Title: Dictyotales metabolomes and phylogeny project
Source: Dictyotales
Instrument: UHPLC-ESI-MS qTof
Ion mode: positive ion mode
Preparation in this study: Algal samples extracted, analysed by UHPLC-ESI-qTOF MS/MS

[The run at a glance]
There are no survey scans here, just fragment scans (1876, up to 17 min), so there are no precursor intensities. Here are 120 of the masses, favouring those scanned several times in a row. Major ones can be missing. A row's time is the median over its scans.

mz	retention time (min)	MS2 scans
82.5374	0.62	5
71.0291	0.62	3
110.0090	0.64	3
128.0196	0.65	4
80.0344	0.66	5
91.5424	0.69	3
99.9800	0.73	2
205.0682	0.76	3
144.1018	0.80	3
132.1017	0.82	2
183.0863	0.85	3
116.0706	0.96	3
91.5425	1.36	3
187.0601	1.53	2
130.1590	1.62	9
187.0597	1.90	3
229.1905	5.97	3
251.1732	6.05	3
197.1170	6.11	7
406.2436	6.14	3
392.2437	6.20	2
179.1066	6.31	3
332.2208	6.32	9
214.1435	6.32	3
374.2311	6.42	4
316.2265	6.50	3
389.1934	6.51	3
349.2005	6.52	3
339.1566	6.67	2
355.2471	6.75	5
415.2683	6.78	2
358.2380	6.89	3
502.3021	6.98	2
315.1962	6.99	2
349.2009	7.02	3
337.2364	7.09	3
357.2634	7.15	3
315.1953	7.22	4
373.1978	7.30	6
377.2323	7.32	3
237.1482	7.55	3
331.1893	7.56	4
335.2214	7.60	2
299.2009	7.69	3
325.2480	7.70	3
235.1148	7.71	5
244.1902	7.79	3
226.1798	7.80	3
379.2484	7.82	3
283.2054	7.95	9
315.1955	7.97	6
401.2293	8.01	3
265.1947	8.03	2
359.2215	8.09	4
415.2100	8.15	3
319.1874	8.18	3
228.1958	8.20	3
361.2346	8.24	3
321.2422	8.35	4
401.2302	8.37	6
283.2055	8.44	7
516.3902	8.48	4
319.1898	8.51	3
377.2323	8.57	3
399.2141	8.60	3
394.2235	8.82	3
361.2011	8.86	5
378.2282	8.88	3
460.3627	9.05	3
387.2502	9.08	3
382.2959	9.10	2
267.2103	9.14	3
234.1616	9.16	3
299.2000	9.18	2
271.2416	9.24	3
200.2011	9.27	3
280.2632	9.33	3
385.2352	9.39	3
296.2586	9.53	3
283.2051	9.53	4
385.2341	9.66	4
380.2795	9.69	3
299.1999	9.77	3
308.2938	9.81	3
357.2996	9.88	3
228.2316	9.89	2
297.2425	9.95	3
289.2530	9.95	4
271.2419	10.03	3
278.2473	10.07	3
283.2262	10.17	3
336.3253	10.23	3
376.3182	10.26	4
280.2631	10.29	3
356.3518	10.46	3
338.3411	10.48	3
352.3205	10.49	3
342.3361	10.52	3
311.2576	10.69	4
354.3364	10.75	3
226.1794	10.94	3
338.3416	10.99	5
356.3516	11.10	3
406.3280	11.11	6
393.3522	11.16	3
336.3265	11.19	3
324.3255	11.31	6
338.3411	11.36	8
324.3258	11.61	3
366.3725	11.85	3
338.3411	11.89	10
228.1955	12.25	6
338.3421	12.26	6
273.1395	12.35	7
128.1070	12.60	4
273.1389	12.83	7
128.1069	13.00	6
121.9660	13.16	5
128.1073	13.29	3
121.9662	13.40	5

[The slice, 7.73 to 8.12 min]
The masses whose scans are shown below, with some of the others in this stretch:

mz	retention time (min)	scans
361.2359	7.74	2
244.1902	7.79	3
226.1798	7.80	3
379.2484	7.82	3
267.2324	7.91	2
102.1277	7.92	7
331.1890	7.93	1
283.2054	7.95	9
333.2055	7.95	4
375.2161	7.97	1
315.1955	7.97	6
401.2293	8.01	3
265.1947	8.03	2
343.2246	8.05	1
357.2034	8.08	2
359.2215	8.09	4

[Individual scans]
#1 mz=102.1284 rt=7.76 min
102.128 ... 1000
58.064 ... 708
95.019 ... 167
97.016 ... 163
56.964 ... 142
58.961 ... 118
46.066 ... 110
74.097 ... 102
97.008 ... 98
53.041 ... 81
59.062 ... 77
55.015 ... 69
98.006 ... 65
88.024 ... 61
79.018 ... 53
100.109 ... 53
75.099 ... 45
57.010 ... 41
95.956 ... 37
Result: Precursor loses C2H4 to 74.097, C4H8 to 46.066. By mass alone: 74.097 C4H12N+, 46.066 C2H8N+.

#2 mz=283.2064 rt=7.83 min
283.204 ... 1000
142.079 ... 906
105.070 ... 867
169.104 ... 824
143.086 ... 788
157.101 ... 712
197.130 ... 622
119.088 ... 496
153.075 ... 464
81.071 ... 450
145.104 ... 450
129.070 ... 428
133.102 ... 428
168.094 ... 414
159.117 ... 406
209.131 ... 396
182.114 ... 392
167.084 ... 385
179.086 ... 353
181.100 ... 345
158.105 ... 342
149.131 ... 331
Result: By mass alone: 159.117 C12H15+, 157.101 C12H13+, 143.086 C11H11+, 133.102 C10H13+, 129.070 C10H9+, 105.070 C8H9+, 81.071 C6H9+.

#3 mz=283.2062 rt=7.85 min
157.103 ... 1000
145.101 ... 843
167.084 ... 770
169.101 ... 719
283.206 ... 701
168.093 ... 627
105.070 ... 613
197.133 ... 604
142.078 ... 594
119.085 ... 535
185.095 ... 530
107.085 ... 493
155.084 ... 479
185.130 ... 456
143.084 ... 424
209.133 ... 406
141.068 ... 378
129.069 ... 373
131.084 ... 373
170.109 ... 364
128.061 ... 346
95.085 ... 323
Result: Best ion formula, uncertain: C20H27O+.

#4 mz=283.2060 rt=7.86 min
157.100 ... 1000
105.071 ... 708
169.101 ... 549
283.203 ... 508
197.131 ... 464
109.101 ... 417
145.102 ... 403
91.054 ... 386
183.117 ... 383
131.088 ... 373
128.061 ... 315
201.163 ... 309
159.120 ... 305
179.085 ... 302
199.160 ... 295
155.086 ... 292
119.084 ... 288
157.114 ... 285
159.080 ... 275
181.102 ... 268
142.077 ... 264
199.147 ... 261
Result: By mass alone: 169.101 C13H13+, 155.086 C12H11+, 145.102 C11H13+, 109.101 C8H13+, 91.054 C7H7+. Possible markers: 91.054 (benzyl or tropylium).

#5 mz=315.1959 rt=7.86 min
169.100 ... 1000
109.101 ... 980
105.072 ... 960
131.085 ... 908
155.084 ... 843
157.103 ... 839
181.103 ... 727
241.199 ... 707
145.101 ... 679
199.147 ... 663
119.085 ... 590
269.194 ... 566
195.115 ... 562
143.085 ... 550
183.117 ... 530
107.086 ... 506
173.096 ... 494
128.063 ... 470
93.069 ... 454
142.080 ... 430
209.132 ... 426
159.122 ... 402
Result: Ion formula C20H27O3+; adduct and structure open.

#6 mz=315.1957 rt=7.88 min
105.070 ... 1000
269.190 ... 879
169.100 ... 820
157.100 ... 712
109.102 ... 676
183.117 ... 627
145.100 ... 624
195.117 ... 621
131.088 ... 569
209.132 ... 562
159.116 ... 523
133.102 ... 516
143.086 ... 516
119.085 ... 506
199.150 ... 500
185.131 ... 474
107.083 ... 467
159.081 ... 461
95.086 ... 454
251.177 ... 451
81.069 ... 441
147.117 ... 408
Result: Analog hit: 7-hydroxy-1,4a-dimethyl-9-oxo-7-propan-2-yl-2,3,4,4b,5,6,10,10a-octahydrophenanthrene-1-carboxylic acid | CC(C)C1(O)C=C2C(=O)CC3C(C)(C(=O)O)CCCC3(C)C2CC1 | [M+H-H2O]+ | delta -2.0157 | -H2. 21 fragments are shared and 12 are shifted. That gives C20H27O3+. The formula is firmer than the structure.
Annotated peaks: 269.190: C19H25O+ (loss of CH2O2); 209.132: C16H17+; 195.117: C15H15+; 183.117: C14H15+; 169.100: C13H13+; 159.116: C12H15+; 159.081: C11H11O+; 157.100: C12H13+; 147.117: C11H15+; 143.086: C11H11+; 133.102: C10H13+; 119.085: C9H11+; 109.102: C8H13+; 105.070: C8H9+; 95.086: C7H11+; 81.069: C6H9+

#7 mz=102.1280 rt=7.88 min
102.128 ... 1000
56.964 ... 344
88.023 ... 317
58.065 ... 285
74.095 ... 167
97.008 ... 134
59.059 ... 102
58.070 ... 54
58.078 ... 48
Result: Ion formula C6H16N+; adduct and structure open.

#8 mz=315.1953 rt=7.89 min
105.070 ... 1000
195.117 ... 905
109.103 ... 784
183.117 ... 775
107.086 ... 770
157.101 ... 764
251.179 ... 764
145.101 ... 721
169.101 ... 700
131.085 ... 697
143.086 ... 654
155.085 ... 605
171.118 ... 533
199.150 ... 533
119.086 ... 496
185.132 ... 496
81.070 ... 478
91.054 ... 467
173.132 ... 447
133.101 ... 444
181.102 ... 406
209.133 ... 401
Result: Ion formula C20H27O3+; adduct and structure open.
Annotated peaks: 251.179: C19H23+ (loss of CH2O2 + H2O); 209.133: C16H17+; 195.117: C15H15+; 185.132: C14H17+; 183.117: C14H15+; 181.102: C14H13+; 173.132: C13H17+; 171.118: C13H15+; 169.101: C13H13+; 157.101: C12H13+; 155.085: C12H11+; 145.101: C11H13+; 143.086: C11H11+; 133.101: C10H13+; 131.085: C10H11+; 119.086: C9H11+; 107.086: C8H11+; 105.070: C8H9+; 91.054: C7H7+; 81.070: C6H9+

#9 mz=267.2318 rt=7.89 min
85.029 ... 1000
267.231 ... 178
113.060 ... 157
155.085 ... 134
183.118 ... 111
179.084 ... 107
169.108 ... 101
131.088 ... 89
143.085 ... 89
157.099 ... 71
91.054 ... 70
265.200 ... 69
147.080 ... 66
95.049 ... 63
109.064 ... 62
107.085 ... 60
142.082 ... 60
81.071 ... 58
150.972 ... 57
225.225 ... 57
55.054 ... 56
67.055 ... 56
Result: Ion formula C17H31O2+; adduct and structure open. Likely class: Prenol lipids.
Annotated peaks: 267.231: precursor; 113.060: C6H9O2+; 109.064: C7H9O+; 107.085: C8H11+; 95.049: C6H7O+; 91.054: C7H7+; 85.029: C4H5O2+; 81.071: C6H9+; 55.054: C4H7+
Possible structures for C17H30O2 [M+H]+ (probability): Hydroprene, CCOC(=O)C=C(C)C=CCC(C)CCCC(C)C (0.47); tridecyl but-3-ynoate, C#CCC(=O)OCCCCCCCCCCCCC (0.03); something else (0.50)

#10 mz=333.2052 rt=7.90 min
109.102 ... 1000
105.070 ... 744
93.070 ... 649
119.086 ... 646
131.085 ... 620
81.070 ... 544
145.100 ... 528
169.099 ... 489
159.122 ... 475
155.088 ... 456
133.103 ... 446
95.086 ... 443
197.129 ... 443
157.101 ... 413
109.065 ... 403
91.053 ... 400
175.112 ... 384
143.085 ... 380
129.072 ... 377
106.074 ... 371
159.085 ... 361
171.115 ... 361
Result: Ion C20H29O4+, likely [M+H]+ of C20H28O4; structure open.

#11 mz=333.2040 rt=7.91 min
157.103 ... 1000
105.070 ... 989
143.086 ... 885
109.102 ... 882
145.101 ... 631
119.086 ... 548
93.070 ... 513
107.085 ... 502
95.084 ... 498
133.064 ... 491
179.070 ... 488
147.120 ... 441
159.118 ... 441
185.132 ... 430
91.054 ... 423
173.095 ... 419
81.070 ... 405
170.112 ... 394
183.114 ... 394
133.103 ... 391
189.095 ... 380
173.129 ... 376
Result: Ion C20H29O4+, likely [M+H]+ of C20H28O4; structure open.

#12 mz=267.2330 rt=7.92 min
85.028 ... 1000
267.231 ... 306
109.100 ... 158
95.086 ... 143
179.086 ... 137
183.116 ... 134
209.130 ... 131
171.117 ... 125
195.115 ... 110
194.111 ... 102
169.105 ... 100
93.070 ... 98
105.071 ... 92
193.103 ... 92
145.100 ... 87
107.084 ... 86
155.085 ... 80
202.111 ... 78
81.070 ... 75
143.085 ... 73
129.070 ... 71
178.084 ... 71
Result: Ion formula C17H31O2+; adduct and structure open. A better scan would help confirm this.
Annotated peaks: 267.231: precursor; 105.071: C8H9+; 95.086: C7H11+; 93.070: C7H9+; 85.028: C4H5O2+; 81.070: C6H9+
Possible structures for C17H30O2 [M+H]+ (probability): Hydroprene, CCOC(=O)C=C(C)C=CCC(C)CCCC(C)C (0.38); tridecyl but-3-ynoate, C#CCC(=O)OCCCCCCCCCCCCC (0.03); something else (0.59)

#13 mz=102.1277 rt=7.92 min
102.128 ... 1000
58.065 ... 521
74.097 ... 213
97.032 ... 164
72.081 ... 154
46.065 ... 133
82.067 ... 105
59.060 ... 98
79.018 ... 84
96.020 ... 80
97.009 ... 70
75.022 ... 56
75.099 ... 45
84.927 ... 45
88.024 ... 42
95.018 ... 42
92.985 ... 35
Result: Tentatively Triethylamine, CCN(CC)CC (C6H15N, [M+H]+). Likely class: Organonitrogen compounds. A better scan would help confirm this.
Annotated peaks: 102.128: precursor; 74.097: C4H12N+ (loss of C2H4); 72.081: C4H10N+ (loss of C2H6); 58.065: C3H8N+ (loss of C3H8); 46.065: C2H8N+ (loss of C4H8)
Possible structures for C6H15N [M+H]+ (probability): Triethylamine, CCN(CC)CC (0.63); something else (0.37)

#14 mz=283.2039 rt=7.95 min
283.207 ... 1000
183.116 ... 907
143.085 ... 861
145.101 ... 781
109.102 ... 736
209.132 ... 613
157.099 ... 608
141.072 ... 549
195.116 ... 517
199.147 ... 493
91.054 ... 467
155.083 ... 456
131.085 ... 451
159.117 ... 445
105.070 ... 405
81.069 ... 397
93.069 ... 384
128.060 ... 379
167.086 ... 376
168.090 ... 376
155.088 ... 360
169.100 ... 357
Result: Ion formula C20H27O+; adduct and structure open.

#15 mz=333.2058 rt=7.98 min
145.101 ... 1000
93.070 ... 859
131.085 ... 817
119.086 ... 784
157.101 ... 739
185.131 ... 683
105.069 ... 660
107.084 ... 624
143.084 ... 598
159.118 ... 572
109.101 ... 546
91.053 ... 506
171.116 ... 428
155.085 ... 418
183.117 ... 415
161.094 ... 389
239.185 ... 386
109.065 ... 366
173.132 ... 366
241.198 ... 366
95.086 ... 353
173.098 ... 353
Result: Ion formula C20H29O4+; adduct and structure open.
Annotated peaks: 183.117: C14H15+; 173.132: C13H17+; 171.116: C13H15+; 159.118: C12H15+; 157.101: C12H13+; 155.085: C12H11+; 145.101: C11H13+; 131.085: C10H11+; 119.086: C9H11+; 109.101: C8H13+; 109.065: C7H9O+; 105.069: C8H9+; 95.086: C7H11+; 93.070: C7H9+; 91.053: C7H7+

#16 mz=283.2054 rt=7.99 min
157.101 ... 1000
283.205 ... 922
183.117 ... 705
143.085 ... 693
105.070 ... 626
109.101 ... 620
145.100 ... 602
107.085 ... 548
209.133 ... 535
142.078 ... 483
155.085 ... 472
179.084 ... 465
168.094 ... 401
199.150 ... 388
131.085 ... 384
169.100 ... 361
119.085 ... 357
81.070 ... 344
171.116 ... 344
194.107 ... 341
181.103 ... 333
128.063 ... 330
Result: Ion formula C20H27O+; adduct and structure open.
Annotated peaks: 283.205: precursor; 209.133: C16H17+ (loss of C4H10O); 183.117: C14H15+; 171.116: C13H15+; 168.094: C13H12+•; 157.101: C12H13+; 155.085: C12H11+; 145.100: C11H13+; 143.085: C11H11+; 142.078: C11H10+•; 131.085: C10H11+; 128.063: C10H8+•; 119.085: C9H11+; 109.101: C8H13+; 107.085: C8H11+; 105.070: C8H9+; 81.070: C6H9+

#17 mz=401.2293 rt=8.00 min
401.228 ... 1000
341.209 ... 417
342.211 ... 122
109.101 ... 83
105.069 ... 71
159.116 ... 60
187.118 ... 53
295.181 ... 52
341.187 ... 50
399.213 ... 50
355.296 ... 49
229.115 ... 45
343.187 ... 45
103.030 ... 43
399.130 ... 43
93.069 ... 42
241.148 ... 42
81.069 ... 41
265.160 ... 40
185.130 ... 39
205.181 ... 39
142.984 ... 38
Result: Ion C22H34NaO5+, likely [M+Na]+ of C22H34O5; structure open.

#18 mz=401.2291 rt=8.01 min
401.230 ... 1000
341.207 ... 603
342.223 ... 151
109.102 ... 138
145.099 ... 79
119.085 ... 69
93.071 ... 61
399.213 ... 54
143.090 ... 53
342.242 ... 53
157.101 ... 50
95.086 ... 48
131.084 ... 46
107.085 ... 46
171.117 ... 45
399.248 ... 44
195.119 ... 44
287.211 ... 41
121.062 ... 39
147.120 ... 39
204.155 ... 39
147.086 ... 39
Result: Ion C22H34NaO5+, likely [M+Na]+ of C22H34O5; structure open.
Annotated peaks: 401.230: precursor; 341.207: C20H30NaO3+ (loss of C2H4O2); 171.117: C13H15+; 157.101: C12H13+; 121.062: C6H10NaO+; 119.085: C9H11+; 109.102: C8H13+; 107.085: C8H11+; 95.086: C7H11+

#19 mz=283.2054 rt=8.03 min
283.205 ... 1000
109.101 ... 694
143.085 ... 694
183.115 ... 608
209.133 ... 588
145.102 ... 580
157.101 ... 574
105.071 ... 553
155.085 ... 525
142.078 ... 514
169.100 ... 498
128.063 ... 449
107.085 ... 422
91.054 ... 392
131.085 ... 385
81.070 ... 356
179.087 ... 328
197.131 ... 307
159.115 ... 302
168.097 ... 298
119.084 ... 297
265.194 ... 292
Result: Ion formula C20H27O+; adduct and structure open.
Annotated peaks: 283.205: precursor; 265.194: C20H25+ (loss of H2O); 209.133: C16H17+ (loss of C4H10O); 157.101: C12H13+; 155.085: C12H11+; 145.102: C11H13+; 143.085: C11H11+; 142.078: C11H10+•; 131.085: C10H11+; 128.063: C10H8+•; 109.101: C8H13+; 107.085: C8H11+; 105.071: C8H9+; 91.054: C7H7+; 81.070: C6H9+

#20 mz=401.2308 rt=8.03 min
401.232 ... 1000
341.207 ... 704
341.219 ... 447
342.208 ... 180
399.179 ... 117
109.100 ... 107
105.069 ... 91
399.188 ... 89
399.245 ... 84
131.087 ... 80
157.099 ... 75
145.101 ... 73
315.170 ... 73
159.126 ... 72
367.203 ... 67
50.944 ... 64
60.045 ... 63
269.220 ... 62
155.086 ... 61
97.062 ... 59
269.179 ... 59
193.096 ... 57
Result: Ion formula C22H34NaO5+; adduct and structure open. A better scan would help confirm this.

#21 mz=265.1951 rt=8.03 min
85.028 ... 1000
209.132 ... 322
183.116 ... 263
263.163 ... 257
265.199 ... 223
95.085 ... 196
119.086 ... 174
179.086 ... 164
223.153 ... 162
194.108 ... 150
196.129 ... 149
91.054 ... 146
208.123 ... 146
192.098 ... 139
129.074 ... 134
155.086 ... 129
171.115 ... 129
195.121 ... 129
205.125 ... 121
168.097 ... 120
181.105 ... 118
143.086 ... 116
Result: Ion formula C20H25+; adduct and structure open. Another ion of the same compound would help confirm this. Much of the strong signal is not assigned to this ion.

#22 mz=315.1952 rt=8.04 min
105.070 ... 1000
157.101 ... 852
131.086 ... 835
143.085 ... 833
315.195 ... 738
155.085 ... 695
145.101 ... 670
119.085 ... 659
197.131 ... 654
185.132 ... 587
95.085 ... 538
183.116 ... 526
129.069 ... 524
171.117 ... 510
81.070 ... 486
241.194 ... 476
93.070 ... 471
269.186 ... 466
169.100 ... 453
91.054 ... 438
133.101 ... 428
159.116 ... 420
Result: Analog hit: 7-hydroxy-1,4a-dimethyl-9-oxo-7-propan-2-yl-2,3,4,4b,5,6,10,10a-octahydrophenanthrene-1-carboxylic acid | CC(C)C1(O)C=C2C(=O)CC3C(C)(C(=O)O)CCCC3(C)C2CC1 | [M+H-H2O]+ | delta -2.0157 | -H2. (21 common, 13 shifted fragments) Ion formula C20H27O3+. The scaffold is a hypothesis.
Annotated peaks: 315.195: precursor; 241.194: C18H25+ (loss of C2H2O3); 185.132: C14H17+; 183.116: C14H15+; 171.117: C13H15+; 157.101: C12H13+; 155.085: C12H11+; 145.101: C11H13+; 143.085: C11H11+; 133.101: C10H13+; 131.086: C10H11+; 129.069: C10H9+; 119.085: C9H11+; 105.070: C8H9+; 95.085: C7H11+; 93.070: C7H9+; 91.054: C7H7+; 81.070: C6H9+

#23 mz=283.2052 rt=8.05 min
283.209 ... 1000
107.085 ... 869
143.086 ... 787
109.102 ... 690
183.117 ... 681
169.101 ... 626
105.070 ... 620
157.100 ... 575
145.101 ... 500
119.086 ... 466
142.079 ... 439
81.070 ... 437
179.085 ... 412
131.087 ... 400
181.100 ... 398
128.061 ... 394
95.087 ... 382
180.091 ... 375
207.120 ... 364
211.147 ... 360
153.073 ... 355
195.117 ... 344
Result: Candidate ion formulas, none certain: C20H27O+ 0.80. Under C20H27O+: peaks explained: 211.147 C16H19+, 195.117 C15H15+, 183.117 C14H15+, 181.100 C14H13+, 169.101 C13H13+, 145.101 C11H13+, 143.086 C11H11+, 119.086 C9H11+, 109.102 C8H13+, 107.085 C8H11+, 105.070 C8H9+, 81.070 C6H9+.

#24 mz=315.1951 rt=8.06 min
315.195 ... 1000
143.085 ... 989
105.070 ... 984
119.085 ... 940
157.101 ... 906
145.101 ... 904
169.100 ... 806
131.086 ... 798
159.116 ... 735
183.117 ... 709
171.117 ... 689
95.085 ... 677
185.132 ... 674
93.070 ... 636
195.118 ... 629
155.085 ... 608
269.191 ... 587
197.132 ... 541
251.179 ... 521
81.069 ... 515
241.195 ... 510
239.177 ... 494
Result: Ion formula C20H27O3+; adduct and structure open.
Annotated peaks: 315.195: precursor; 269.191: C19H25O+ (loss of CH2O2); 251.179: C19H23+ (loss of CH2O2 + H2O); 241.195: C18H25+ (loss of C2H2O3); 197.132: C15H17+; 195.118: C15H15+; 185.132: C14H17+; 183.117: C14H15+; 171.117: C13H15+; 169.100: C13H13+; 157.101: C12H13+; 155.085: C12H11+; 145.101: C11H13+; 143.085: C11H11+; 131.086: C10H11+; 119.085: C9H11+; 105.070: C8H9+; 95.085: C7H11+; 93.070: C7H9+; 81.069: C6H9+

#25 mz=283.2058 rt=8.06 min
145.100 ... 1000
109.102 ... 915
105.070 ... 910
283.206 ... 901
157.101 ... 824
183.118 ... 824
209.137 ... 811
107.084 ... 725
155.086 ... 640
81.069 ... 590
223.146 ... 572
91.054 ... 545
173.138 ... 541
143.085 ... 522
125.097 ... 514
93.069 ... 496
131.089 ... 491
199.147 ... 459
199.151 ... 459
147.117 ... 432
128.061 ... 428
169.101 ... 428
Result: Ion formula C20H27O+; adduct and structure open.

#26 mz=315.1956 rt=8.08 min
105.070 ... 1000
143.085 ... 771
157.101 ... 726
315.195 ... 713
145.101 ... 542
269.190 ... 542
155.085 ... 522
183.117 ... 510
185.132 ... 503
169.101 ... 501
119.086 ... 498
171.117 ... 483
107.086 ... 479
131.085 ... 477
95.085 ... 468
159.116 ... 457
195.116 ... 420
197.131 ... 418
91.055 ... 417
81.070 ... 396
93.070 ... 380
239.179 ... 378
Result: Ion formula C20H27O3+; adduct and structure open.
Annotated peaks: 315.195: precursor; 269.190: C19H25O+ (loss of CH2O2); 239.179: C18H23+ (loss of C2H4O3); 195.116: C15H15+; 185.132: C14H17+; 183.117: C14H15+; 171.117: C13H15+; 169.101: C13H13+; 159.116: C12H15+; 157.101: C12H13+; 155.085: C12H11+; 145.101: C11H13+; 143.085: C11H11+; 131.085: C10H11+; 119.086: C9H11+; 107.086: C8H11+; 105.070: C8H9+; 95.085: C7H11+; 93.070: C7H9+; 91.055: C7H7+; 81.070: C6H9+

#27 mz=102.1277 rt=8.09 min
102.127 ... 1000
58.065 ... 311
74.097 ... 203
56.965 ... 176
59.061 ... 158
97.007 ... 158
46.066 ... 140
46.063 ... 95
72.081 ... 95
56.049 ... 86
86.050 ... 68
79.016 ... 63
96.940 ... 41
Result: Tentatively Triethylamine, CCN(CC)CC (C6H15N, [M+H]+).

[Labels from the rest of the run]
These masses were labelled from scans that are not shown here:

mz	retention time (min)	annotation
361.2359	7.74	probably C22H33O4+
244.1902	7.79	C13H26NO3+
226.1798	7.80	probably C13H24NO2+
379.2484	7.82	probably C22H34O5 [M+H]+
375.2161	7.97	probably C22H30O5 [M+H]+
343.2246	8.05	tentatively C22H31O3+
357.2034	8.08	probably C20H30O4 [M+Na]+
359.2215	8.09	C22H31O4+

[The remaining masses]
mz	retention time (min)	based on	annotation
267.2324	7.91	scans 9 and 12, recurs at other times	C17H31O2+ (perhaps background, or a peak's tail)
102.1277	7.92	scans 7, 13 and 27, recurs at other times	tentatively Triethylamine, C6H15N [M+H]+, usually a lab contaminant (perhaps background, or a peak's tail)
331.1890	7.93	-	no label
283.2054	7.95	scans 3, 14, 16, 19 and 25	tentatively C20H27O+
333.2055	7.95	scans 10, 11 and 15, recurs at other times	probably C20H28O4 [M+H]+ (perhaps background, or a peak's tail)
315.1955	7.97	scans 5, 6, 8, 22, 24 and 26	probably C20H27O3+
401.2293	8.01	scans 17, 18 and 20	probably C22H34O5 [M+Na]+
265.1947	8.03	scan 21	probably C20H25+ (the spectrum may be mixed)